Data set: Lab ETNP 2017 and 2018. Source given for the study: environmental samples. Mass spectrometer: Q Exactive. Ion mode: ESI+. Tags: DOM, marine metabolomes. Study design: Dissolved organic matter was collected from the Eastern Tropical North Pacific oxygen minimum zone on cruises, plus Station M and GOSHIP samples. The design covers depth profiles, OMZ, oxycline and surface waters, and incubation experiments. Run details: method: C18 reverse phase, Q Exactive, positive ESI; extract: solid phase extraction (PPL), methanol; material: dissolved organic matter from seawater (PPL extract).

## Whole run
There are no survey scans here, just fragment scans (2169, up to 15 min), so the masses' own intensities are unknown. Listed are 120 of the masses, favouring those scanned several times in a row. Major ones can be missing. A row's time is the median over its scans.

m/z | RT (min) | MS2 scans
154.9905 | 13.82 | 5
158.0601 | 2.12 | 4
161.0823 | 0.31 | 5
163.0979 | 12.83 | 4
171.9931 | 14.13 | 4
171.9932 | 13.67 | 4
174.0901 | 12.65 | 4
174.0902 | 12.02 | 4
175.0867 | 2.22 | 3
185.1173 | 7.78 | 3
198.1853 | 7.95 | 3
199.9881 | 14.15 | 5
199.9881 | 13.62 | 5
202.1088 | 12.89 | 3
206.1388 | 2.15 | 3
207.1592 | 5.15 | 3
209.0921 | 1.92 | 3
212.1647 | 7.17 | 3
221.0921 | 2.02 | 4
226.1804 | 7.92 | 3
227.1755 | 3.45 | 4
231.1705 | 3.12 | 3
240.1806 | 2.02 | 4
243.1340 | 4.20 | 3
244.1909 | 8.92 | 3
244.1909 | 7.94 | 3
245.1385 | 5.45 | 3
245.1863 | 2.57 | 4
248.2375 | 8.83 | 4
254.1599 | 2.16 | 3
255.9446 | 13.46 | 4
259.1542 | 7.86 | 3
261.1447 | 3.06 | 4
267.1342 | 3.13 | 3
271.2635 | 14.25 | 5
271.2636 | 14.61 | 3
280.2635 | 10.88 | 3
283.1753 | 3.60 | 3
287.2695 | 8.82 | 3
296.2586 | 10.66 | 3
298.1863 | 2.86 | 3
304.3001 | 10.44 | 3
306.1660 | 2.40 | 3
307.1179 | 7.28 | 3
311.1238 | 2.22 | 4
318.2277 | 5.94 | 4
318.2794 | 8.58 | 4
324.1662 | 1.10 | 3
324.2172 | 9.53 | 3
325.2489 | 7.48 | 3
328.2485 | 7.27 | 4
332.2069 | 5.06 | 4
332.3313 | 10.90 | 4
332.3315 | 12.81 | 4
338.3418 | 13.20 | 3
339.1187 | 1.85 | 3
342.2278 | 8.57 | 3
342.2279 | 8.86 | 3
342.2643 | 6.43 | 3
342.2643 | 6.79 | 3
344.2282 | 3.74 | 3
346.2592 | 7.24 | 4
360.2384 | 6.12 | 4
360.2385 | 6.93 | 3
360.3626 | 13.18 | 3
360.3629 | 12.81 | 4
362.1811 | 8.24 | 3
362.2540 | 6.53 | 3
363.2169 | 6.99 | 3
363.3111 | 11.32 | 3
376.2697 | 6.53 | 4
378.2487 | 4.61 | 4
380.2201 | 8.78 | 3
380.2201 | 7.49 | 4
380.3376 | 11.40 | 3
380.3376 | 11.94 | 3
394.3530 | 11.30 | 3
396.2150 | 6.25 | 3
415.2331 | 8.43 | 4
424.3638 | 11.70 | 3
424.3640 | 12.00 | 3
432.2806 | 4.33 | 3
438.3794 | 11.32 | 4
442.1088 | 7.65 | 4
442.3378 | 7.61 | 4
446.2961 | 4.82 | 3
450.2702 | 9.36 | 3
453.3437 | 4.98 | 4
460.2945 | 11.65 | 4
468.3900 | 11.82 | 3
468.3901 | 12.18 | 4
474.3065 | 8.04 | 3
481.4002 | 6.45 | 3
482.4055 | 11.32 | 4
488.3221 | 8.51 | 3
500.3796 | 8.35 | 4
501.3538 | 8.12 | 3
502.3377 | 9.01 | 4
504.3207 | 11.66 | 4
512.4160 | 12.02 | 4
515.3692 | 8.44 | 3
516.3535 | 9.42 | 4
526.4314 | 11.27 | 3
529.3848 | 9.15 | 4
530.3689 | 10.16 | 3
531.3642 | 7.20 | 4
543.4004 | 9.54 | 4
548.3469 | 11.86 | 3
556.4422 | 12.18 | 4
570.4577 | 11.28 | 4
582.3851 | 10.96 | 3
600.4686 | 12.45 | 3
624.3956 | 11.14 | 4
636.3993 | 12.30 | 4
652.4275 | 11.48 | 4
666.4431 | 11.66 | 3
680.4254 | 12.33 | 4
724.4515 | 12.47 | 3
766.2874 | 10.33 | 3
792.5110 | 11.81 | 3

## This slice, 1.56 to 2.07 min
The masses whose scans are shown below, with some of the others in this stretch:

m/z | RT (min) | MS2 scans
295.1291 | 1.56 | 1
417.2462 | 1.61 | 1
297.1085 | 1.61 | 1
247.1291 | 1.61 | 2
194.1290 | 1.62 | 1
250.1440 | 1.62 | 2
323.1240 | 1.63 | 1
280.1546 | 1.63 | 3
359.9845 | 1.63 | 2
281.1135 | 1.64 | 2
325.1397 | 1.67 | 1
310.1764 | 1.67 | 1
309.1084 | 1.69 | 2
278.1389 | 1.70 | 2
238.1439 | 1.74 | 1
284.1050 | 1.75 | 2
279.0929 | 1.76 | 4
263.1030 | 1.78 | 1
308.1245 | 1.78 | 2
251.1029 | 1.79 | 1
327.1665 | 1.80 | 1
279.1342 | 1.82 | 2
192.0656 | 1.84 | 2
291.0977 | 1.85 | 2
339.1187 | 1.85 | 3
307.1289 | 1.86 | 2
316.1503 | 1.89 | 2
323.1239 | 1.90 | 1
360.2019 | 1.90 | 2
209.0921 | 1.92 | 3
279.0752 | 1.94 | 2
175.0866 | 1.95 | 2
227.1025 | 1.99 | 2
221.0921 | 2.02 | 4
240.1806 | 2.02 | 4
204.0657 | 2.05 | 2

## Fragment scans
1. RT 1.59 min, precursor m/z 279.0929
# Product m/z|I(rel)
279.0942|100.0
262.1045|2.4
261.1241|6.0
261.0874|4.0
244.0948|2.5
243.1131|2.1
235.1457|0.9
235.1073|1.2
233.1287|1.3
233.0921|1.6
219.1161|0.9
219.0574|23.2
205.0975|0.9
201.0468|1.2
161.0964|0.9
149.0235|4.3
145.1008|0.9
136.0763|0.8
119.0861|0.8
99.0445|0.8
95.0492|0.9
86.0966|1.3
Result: Tentative composition C18H16OP+.

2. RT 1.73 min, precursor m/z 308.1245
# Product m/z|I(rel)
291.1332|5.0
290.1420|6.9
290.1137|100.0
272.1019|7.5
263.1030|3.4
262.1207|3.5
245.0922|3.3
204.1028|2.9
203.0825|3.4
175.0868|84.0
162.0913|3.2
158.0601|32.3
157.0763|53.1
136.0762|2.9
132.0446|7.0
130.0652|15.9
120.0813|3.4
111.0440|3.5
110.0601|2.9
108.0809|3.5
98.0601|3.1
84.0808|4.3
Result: Ion C14H18N3O5+, likely [M+H]+ of C14H17N3O5; structure open. Class: Carboxylic acids and derivatives.
Ranked candidates for C14H17N3O5 [M+H]+: NC(CC1C(=O)Nc2ccccc21)C(=O)NC(CO)C(=O)O (in silico): 0.13 | something else: 0.87
Peak formulas, by exact mass: 84.0808 = C5H10N+ | 130.0652 = C9H8N+ (C5H10N2O5 lost) | 132.0446 = C8H6NO+ (C6H12N2O4 lost) | 157.0763 = C10H9N2+ (C4H9NO5 lost) | 158.0601 = C10H8NO+ (C4H10N2O4 lost) | 175.0868 = C10H11N2O+ (C4H7NO4 lost) | 290.1137 = C14H16N3O4+ (H2O lost)

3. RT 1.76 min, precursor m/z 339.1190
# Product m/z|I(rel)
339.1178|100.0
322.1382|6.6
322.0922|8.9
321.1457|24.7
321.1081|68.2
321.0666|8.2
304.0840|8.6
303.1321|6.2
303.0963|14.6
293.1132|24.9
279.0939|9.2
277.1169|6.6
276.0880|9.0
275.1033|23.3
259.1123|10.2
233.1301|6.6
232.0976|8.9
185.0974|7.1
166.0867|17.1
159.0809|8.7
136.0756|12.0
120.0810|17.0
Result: Ion C15H19N2O7+, likely [M+H]+ of C15H18N2O7; structure open.
Peak formulas, by exact mass: 120.0810 = C8H10N+ | 136.0756 = C8H10NO+ | 159.0809 = C11H11O+ (C4H8N2O6 lost) | 166.0867 = C9H12NO2+ (C6H7NO5 lost) | 232.0976 = C13H14NO3+ (C2H5NO4 lost) | 275.1033 = C14H15N2O4+ (CH2O2 + H2O lost) | 293.1132 = C14H17N2O5+ (CH2O2 lost) | 321.1081 = C15H17N2O6+ (H2O lost) | 322.0922 = C15H16NO7+ (NH3 lost) | 339.1178 = C15H19N2O7+ (precursor)

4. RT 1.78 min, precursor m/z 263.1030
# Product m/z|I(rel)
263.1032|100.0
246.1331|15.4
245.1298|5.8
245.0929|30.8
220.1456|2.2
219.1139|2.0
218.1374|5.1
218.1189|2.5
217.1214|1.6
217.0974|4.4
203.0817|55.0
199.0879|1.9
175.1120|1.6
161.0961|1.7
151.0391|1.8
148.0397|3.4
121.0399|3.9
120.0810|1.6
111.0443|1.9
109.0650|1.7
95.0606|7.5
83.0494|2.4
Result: The ion is C13H15N2O4+.
Peak formulas, by exact mass: 83.0494 = C5H7O+ (C8H8N2O3 lost) | 95.0606 = C5H7N2+ (C8H8O4 lost) | 121.0399 = C6H5N2O+ (C7H10O3 lost) | 148.0397 = C8H6NO2+ (C5H9NO2 lost) | 203.0817 = C11H11N2O2+ (C2H4O2 lost) | 217.0974 = C12H13N2O2+ (CH2O2 lost) | 245.0929 = C13H13N2O3+ (H2O lost) | 263.1032 = C13H15N2O4+ (precursor)

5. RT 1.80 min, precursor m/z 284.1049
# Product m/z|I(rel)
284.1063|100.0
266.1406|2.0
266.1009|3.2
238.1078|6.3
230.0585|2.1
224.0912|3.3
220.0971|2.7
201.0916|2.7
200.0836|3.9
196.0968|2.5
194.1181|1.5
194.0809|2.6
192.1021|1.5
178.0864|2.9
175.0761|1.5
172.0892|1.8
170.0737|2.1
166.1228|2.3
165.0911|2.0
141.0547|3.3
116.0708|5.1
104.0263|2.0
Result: Reads as calcium adduct ion (CaC11H20N2O4+).

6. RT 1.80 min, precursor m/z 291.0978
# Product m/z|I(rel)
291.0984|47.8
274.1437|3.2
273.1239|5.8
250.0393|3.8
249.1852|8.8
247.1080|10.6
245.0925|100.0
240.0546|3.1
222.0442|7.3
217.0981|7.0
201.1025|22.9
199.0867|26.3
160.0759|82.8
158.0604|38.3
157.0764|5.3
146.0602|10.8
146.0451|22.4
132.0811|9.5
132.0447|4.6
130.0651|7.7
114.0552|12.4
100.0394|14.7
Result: Comes out with scan 2, and together they fit one molecule, C14H17N3O5, as [M+H]+ there and [M+H-NH3]+ here. So this ion is probably C14H15N2O5+.
Peak formulas, by exact mass: 100.0394 = C4H6NO2+ (C10H9NO3 lost) | 114.0552 = C5H8NO2+ (C9H7NO3 lost) | 130.0651 = C9H8N+ (C5H7NO5 lost) | 132.0447 = C8H6NO+ (C6H9NO4 lost) | 132.0811 = C9H10N+ (C5H5NO5 lost) | 146.0451 = C5H8NO4+ (C9H7NO lost) | 146.0602 = C9H8NO+ (C5H7NO4 lost) | 157.0764 = C10H9N2+ (C4H6O5 lost) | 158.0604 = C10H8NO+ (C4H7NO4 lost) | 160.0759 = C10H10NO+ (C4H5NO4 lost) | 199.0867 = C12H11N2O+ (C2H4O4 lost) | 201.1025 = C12H13N2O+ (C2H2O4 lost) | 217.0981 = C12H13N2O2+ (C2H2O3 lost) | 245.0925 = C13H13N2O3+ (CH2O2 lost) | 247.1080 = C13H15N2O3+ (CO2 lost) | 291.0984 = C14H15N2O5+ (precursor)

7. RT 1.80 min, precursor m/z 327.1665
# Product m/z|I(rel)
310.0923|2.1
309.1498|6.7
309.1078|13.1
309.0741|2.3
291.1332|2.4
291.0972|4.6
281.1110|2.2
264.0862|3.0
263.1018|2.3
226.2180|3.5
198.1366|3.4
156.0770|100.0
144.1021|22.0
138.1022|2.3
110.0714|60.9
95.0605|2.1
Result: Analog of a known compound (CCCCC(=O)NC(Cc1c[nH]cn1)C(=O)O); mass difference +87.0320, +C3H5NO2. Formula C14H22N4O5, [M+H]+. The scaffold is a hypothesis.
Peak formulas, by exact mass: 95.0605 = C5H7N2+ | 110.0714 = C5H8N3+ | 144.1021 = C7H14NO2+ (C7H9N3O3 lost) | 156.0770 = C6H10N3O2+ (C8H13NO3 lost)

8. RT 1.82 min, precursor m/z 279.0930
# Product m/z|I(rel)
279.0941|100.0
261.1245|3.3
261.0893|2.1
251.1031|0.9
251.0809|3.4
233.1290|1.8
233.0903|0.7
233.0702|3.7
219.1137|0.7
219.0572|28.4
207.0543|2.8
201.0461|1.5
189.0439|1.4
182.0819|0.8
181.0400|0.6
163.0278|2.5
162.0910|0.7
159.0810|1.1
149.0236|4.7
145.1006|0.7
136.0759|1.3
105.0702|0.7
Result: Tentative composition C18H16OP+.

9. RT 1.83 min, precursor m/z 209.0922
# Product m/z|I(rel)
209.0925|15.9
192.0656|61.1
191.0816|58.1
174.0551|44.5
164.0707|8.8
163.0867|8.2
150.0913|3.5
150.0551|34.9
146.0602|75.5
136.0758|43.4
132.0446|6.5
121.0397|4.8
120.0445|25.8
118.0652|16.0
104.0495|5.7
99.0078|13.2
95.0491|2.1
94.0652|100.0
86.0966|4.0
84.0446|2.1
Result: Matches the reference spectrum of Kynurenine. Formula C10H12N2O3, ion [M+H]+, structure Nc1ccccc1C(=O)CC(N)C(=O)O.
Peak formulas, by exact mass: 94.0652 = C6H8N+ from *c1ccccc1N | 99.0078 = C4H3O3+ (C6H10N2 lost) | 104.0495 = C7H6N+ (C3H7NO3 lost) | 118.0652 = C8H8N+ (C2H5NO3 lost) | 120.0445 = C7H6NO+ from *C(=O)c1ccccc1N | 132.0446 = C8H6NO+ (C2H7NO2 lost) | 136.0758 = C8H10NO+ from *CC(=O)c1ccccc1N | 146.0602 = C9H8NO+ (CH5NO2 lost) | 150.0551 = C8H8NO2+ (C2H5NO lost) | 163.0867 = C9H11N2O+ (CH2O2 lost) | 164.0707 = C9H10NO2+ (CH3NO lost) | 174.0551 = C10H8NO2+ (H2O + NH3 lost) | 192.0656 = C10H10NO3+ (NH3 lost) | 209.0925 = C10H13N2O3+ (precursor)

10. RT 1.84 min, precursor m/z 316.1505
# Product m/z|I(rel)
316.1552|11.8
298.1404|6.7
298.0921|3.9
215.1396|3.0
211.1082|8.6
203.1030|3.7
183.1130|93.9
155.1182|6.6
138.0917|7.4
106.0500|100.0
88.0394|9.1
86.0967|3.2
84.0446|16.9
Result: The ion is C13H22N3O6+.
Peak formulas, by exact mass: 84.0446 = C4H6NO+ | 88.0394 = C3H6NO2+ | 106.0500 = C3H8NO3+ | 138.0917 = C8H12NO+ (C5H10N2O5 lost) | 155.1182 = C8H15N2O+ (C5H7NO5 lost) | 183.1130 = C9H15N2O2+ (C4H7NO4 lost) | 211.1082 = C10H15N2O3+ (C3H7NO3 lost) | 298.1404 = C13H20N3O5+ (H2O lost)

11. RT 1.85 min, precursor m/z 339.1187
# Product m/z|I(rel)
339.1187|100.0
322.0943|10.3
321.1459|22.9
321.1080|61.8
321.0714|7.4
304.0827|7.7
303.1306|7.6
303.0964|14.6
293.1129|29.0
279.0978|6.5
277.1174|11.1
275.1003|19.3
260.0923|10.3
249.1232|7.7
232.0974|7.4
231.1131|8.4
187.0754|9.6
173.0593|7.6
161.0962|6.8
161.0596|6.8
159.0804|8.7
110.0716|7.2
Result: Ion C15H19N2O7+, likely [M+H]+ of C15H18N2O7; structure open.
Peak formulas, by exact mass: 159.0804 = C11H11O+ (C4H8N2O6 lost) | 161.0596 = C10H9O2+ (C5H10N2O5 lost) | 161.0962 = C11H13O+ (C4H6N2O6 lost) | 173.0593 = C11H9O2+ (C4H10N2O5 lost) | 187.0754 = C12H11O2+ (C3H8N2O5 lost) | 231.1131 = C13H15N2O2+ (C2H4O5 lost) | 232.0974 = C13H14NO3+ (C2H5NO4 lost) | 249.1232 = C13H17N2O3+ (C2H2O4 lost) | 260.0923 = C14H14NO4+ (CH5NO3 lost) | 275.1003 = C11H17NO7+• | 279.0978 = C13H15N2O5+ (C2H4O2 lost) | 293.1129 = C14H17N2O5+ (CH2O2 lost) | 304.0827 = C15H14NO6+ (H2O + NH3 lost) | 321.1080 = C15H17N2O6+ (H2O lost) | 339.1187 = C15H19N2O7+ (precursor)

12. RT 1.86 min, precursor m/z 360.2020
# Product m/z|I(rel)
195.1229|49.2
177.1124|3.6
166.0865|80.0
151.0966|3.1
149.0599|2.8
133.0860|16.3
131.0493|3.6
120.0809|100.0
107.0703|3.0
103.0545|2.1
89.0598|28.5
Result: Tentative composition C17H30NO7+. This ion alone may not settle the call.
Peak formulas, by exact mass: 89.0598 = C4H9O2+ | 120.0809 = C8H10N+ | 133.0860 = C6H13O3+ | 166.0865 = C9H12NO2+ (C8H18O5 lost) | 195.1229 = C8H19O5+ (C9H11NO2 lost)

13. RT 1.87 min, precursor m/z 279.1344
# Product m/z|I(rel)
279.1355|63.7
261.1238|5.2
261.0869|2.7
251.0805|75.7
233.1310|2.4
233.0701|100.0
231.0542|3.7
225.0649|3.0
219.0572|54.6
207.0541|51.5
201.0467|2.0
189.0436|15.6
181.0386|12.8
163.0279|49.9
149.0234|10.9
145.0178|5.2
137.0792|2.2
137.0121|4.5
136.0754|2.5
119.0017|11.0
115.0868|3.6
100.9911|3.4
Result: The ion is C14H19N2O4+. This scan alone may not settle the call.

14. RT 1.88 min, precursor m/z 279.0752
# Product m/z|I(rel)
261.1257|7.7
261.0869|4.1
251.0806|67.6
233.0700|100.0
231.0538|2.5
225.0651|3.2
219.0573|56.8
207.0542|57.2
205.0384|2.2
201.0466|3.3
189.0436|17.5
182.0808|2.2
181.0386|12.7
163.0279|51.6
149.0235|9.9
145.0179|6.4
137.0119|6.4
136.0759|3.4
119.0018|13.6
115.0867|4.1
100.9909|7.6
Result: Reads as metal adduct ion.

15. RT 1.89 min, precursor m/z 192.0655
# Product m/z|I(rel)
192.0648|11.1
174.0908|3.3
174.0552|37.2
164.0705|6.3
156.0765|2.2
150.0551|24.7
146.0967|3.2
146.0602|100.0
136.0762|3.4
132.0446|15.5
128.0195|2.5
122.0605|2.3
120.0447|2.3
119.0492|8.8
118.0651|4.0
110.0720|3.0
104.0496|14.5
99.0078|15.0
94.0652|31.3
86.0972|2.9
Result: The ion is C10H10NO3+.
Peak formulas, by exact mass: 94.0652 = C6H8N+ (C4H2O3 lost) | 99.0078 = C4H3O3+ (C6H7N lost) | 104.0496 = C7H6N+ (C3H4O3 lost) | 119.0492 = C8H7O+ (C2H3NO2 lost) | 132.0446 = C8H6NO+ (C2H4O2 lost) | 146.0602 = C9H8NO+ (CH2O2 lost) | 150.0551 = C8H8NO2+ (C2H2O lost) | 164.0705 = C9H10NO2+ (CO lost) | 174.0552 = C10H8NO2+ (H2O lost) | 192.0648 = C10H10NO3+ (precursor)

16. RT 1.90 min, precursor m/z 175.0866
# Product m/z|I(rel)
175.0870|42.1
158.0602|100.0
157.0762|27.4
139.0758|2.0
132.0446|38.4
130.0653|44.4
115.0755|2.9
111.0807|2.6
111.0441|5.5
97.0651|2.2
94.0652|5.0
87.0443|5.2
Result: The ion is C10H11N2O+. Possibly formed in the source.
Peak formulas, by exact mass: 94.0652 = C6H8N+ (C4H3NO lost) | 130.0653 = C9H8N+ (CH3NO lost) | 132.0446 = C8H6NO+ (C2H5N lost) | 157.0762 = C10H9N2+ (H2O lost) | 158.0602 = C10H8NO+ (NH3 lost) | 175.0870 = C10H11N2O+ (precursor)

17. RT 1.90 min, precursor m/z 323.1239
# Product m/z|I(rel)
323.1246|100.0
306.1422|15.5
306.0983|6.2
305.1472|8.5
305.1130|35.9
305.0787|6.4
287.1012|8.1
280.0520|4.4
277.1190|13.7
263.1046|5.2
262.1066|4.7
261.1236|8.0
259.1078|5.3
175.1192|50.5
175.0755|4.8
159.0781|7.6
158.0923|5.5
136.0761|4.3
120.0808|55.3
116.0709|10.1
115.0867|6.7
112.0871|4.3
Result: Ion C15H19N2O6+, likely [M+H]+ of C15H18N2O6; structure open. Class: Carboxylic acids and derivatives.
Peak formulas, by exact mass: 115.0867 = C5H11N2O+ | 116.0709 = C5H10NO2+ | 120.0808 = C8H10N+ | 136.0761 = C8H10NO+ (C7H9NO5 lost) | 175.0755 = C11H11O2+ (C4H8N2O4 lost) | 259.1078 = C14H15N2O3+ (CH2O2 + H2O lost) | 261.1236 = C14H17N2O3+ (CH2O3 lost) | 277.1190 = C14H17N2O4+ (CH2O2 lost) | 305.1130 = C15H17N2O5+ (H2O lost) | 306.0983 = C15H16NO6+ (NH3 lost) | 323.1246 = C15H19N2O6+ (precursor)

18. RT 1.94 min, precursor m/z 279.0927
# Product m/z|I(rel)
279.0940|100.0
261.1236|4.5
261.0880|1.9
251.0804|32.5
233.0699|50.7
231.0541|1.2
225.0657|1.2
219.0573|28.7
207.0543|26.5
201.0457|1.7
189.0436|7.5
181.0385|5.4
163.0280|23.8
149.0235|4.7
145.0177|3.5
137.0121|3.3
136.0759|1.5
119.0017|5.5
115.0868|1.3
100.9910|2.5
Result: Tentative composition C18H16OP+. Much of the strong signal is not assigned to this ion.

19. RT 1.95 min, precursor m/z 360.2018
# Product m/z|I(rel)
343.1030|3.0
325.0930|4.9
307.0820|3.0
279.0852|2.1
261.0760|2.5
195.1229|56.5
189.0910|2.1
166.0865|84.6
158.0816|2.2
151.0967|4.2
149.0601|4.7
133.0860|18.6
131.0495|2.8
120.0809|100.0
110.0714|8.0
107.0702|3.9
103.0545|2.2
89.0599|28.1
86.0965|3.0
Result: Tentative composition C17H30NO7+. This ion alone may not settle the call.
Peak formulas, by exact mass: 89.0599 = C4H9O2+ | 120.0809 = C8H10N+ | 133.0860 = C6H13O3+ | 149.0601 = C9H9O2+ | 151.0967 = C6H15O4+ | 166.0865 = C9H12NO2+ (C8H18O5 lost) | 195.1229 = C8H19O5+ (C9H11NO2 lost)

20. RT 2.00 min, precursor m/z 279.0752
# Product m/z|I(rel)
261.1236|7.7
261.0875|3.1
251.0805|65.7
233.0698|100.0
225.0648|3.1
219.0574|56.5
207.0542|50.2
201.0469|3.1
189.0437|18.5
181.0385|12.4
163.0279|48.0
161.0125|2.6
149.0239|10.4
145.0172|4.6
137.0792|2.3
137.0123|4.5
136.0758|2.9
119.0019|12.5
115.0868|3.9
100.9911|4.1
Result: Reads as metal adduct ion.

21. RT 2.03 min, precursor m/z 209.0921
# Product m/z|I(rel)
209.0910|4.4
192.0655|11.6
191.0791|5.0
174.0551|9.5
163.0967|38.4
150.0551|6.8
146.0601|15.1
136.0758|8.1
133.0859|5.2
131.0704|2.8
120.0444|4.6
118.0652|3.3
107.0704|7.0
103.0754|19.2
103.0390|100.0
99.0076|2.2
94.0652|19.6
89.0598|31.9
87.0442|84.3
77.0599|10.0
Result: [M+H]+ of C10H12N2O3: Kynurenine, Nc1ccccc1C(=O)CC(N)C(=O)O. This scan alone may not settle the call.
Ranked candidates for C10H12N2O3 [M+H]+: Kynurenine, Nc1ccccc1C(=O)CC(N)C(=O)O: 0.92 | something else: 0.08
Peak formulas, by exact mass: 77.0599 = C3H9O2+ (C7H4N2O lost) | 87.0442 = C4H7O2+ (C6H6N2O lost) | 89.0598 = C4H9O2+ (C6H4N2O lost) | 94.0652 = C6H8N+ from *c1ccccc1N | 103.0390 = C4H7O3+ (C6H6N2 lost) | 120.0444 = C7H6NO+ from *C(=O)c1ccccc1N | 136.0758 = C8H10NO+ from *CC(=O)c1ccccc1N | 146.0601 = C9H8NO+ (CH5NO2 lost) | 150.0551 = C8H8NO2+ (C2H5NO lost) | 174.0551 = C10H8NO2+ (H2O + NH3 lost) | 192.0655 = C10H10NO3+ (NH3 lost) | 209.0910 = C10H13N2O3+ (precursor)

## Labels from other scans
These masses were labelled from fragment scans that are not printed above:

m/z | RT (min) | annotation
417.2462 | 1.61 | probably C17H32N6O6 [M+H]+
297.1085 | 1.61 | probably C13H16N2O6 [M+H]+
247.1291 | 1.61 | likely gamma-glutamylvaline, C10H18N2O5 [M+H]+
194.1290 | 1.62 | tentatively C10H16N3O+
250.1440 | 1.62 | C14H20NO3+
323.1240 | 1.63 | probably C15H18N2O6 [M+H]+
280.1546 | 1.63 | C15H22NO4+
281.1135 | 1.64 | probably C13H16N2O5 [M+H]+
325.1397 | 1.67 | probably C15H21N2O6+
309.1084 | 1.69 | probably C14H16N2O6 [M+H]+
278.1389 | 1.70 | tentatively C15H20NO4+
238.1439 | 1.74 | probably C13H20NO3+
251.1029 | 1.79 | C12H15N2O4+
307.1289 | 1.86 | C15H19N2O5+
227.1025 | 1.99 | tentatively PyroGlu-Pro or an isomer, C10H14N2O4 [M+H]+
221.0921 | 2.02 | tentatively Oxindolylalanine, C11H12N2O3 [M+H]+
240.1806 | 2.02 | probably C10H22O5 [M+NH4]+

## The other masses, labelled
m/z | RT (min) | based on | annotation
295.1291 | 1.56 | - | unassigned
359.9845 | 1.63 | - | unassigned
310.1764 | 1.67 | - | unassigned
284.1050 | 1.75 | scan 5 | probably a calcium adduct ion
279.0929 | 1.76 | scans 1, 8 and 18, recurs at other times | tentatively C18H16OP+ (perhaps background, or a peak's tail)
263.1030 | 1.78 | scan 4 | C13H15N2O4+
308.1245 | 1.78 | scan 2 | probably C14H17N3O5 [M+H]+
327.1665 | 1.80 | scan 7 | probably C14H22N4O5 [M+H]+
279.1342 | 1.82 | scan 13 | probably C14H19N2O4+
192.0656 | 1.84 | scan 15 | C10H10NO3+
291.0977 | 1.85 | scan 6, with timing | probably [M+H-NH3]+ of the molecule that gives 308.1245 (C14H17N3O5)
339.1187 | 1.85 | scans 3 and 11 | probably C15H18N2O7 [M+H]+
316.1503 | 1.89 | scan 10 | C13H22N3O6+
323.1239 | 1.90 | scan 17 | probably C15H18N2O6 [M+H]+
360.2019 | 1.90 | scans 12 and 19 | tentatively C17H30NO7+
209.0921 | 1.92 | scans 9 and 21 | putatively Kynurenine, C10H12N2O3 [M+H]+
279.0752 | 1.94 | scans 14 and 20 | probably a metal adduct ion
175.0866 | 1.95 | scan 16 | C10H11N2O+
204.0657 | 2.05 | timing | probably [M+H-NH3]+ of the molecule that gives 221.0921 (tentatively Oxindolylalanine)

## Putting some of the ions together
- At 1.78 min, 2 masses probably come from one molecule, C14H17N3O5: 308.1245 [M+H]+ and 291.0977 [M+H-NH3]+.
- At 2.02 min, 2 masses probably come from one molecule, tentatively Oxindolylalanine (C11H12N2O3): 221.0921 [M+H]+ and 204.0657 [M+H-NH3]+.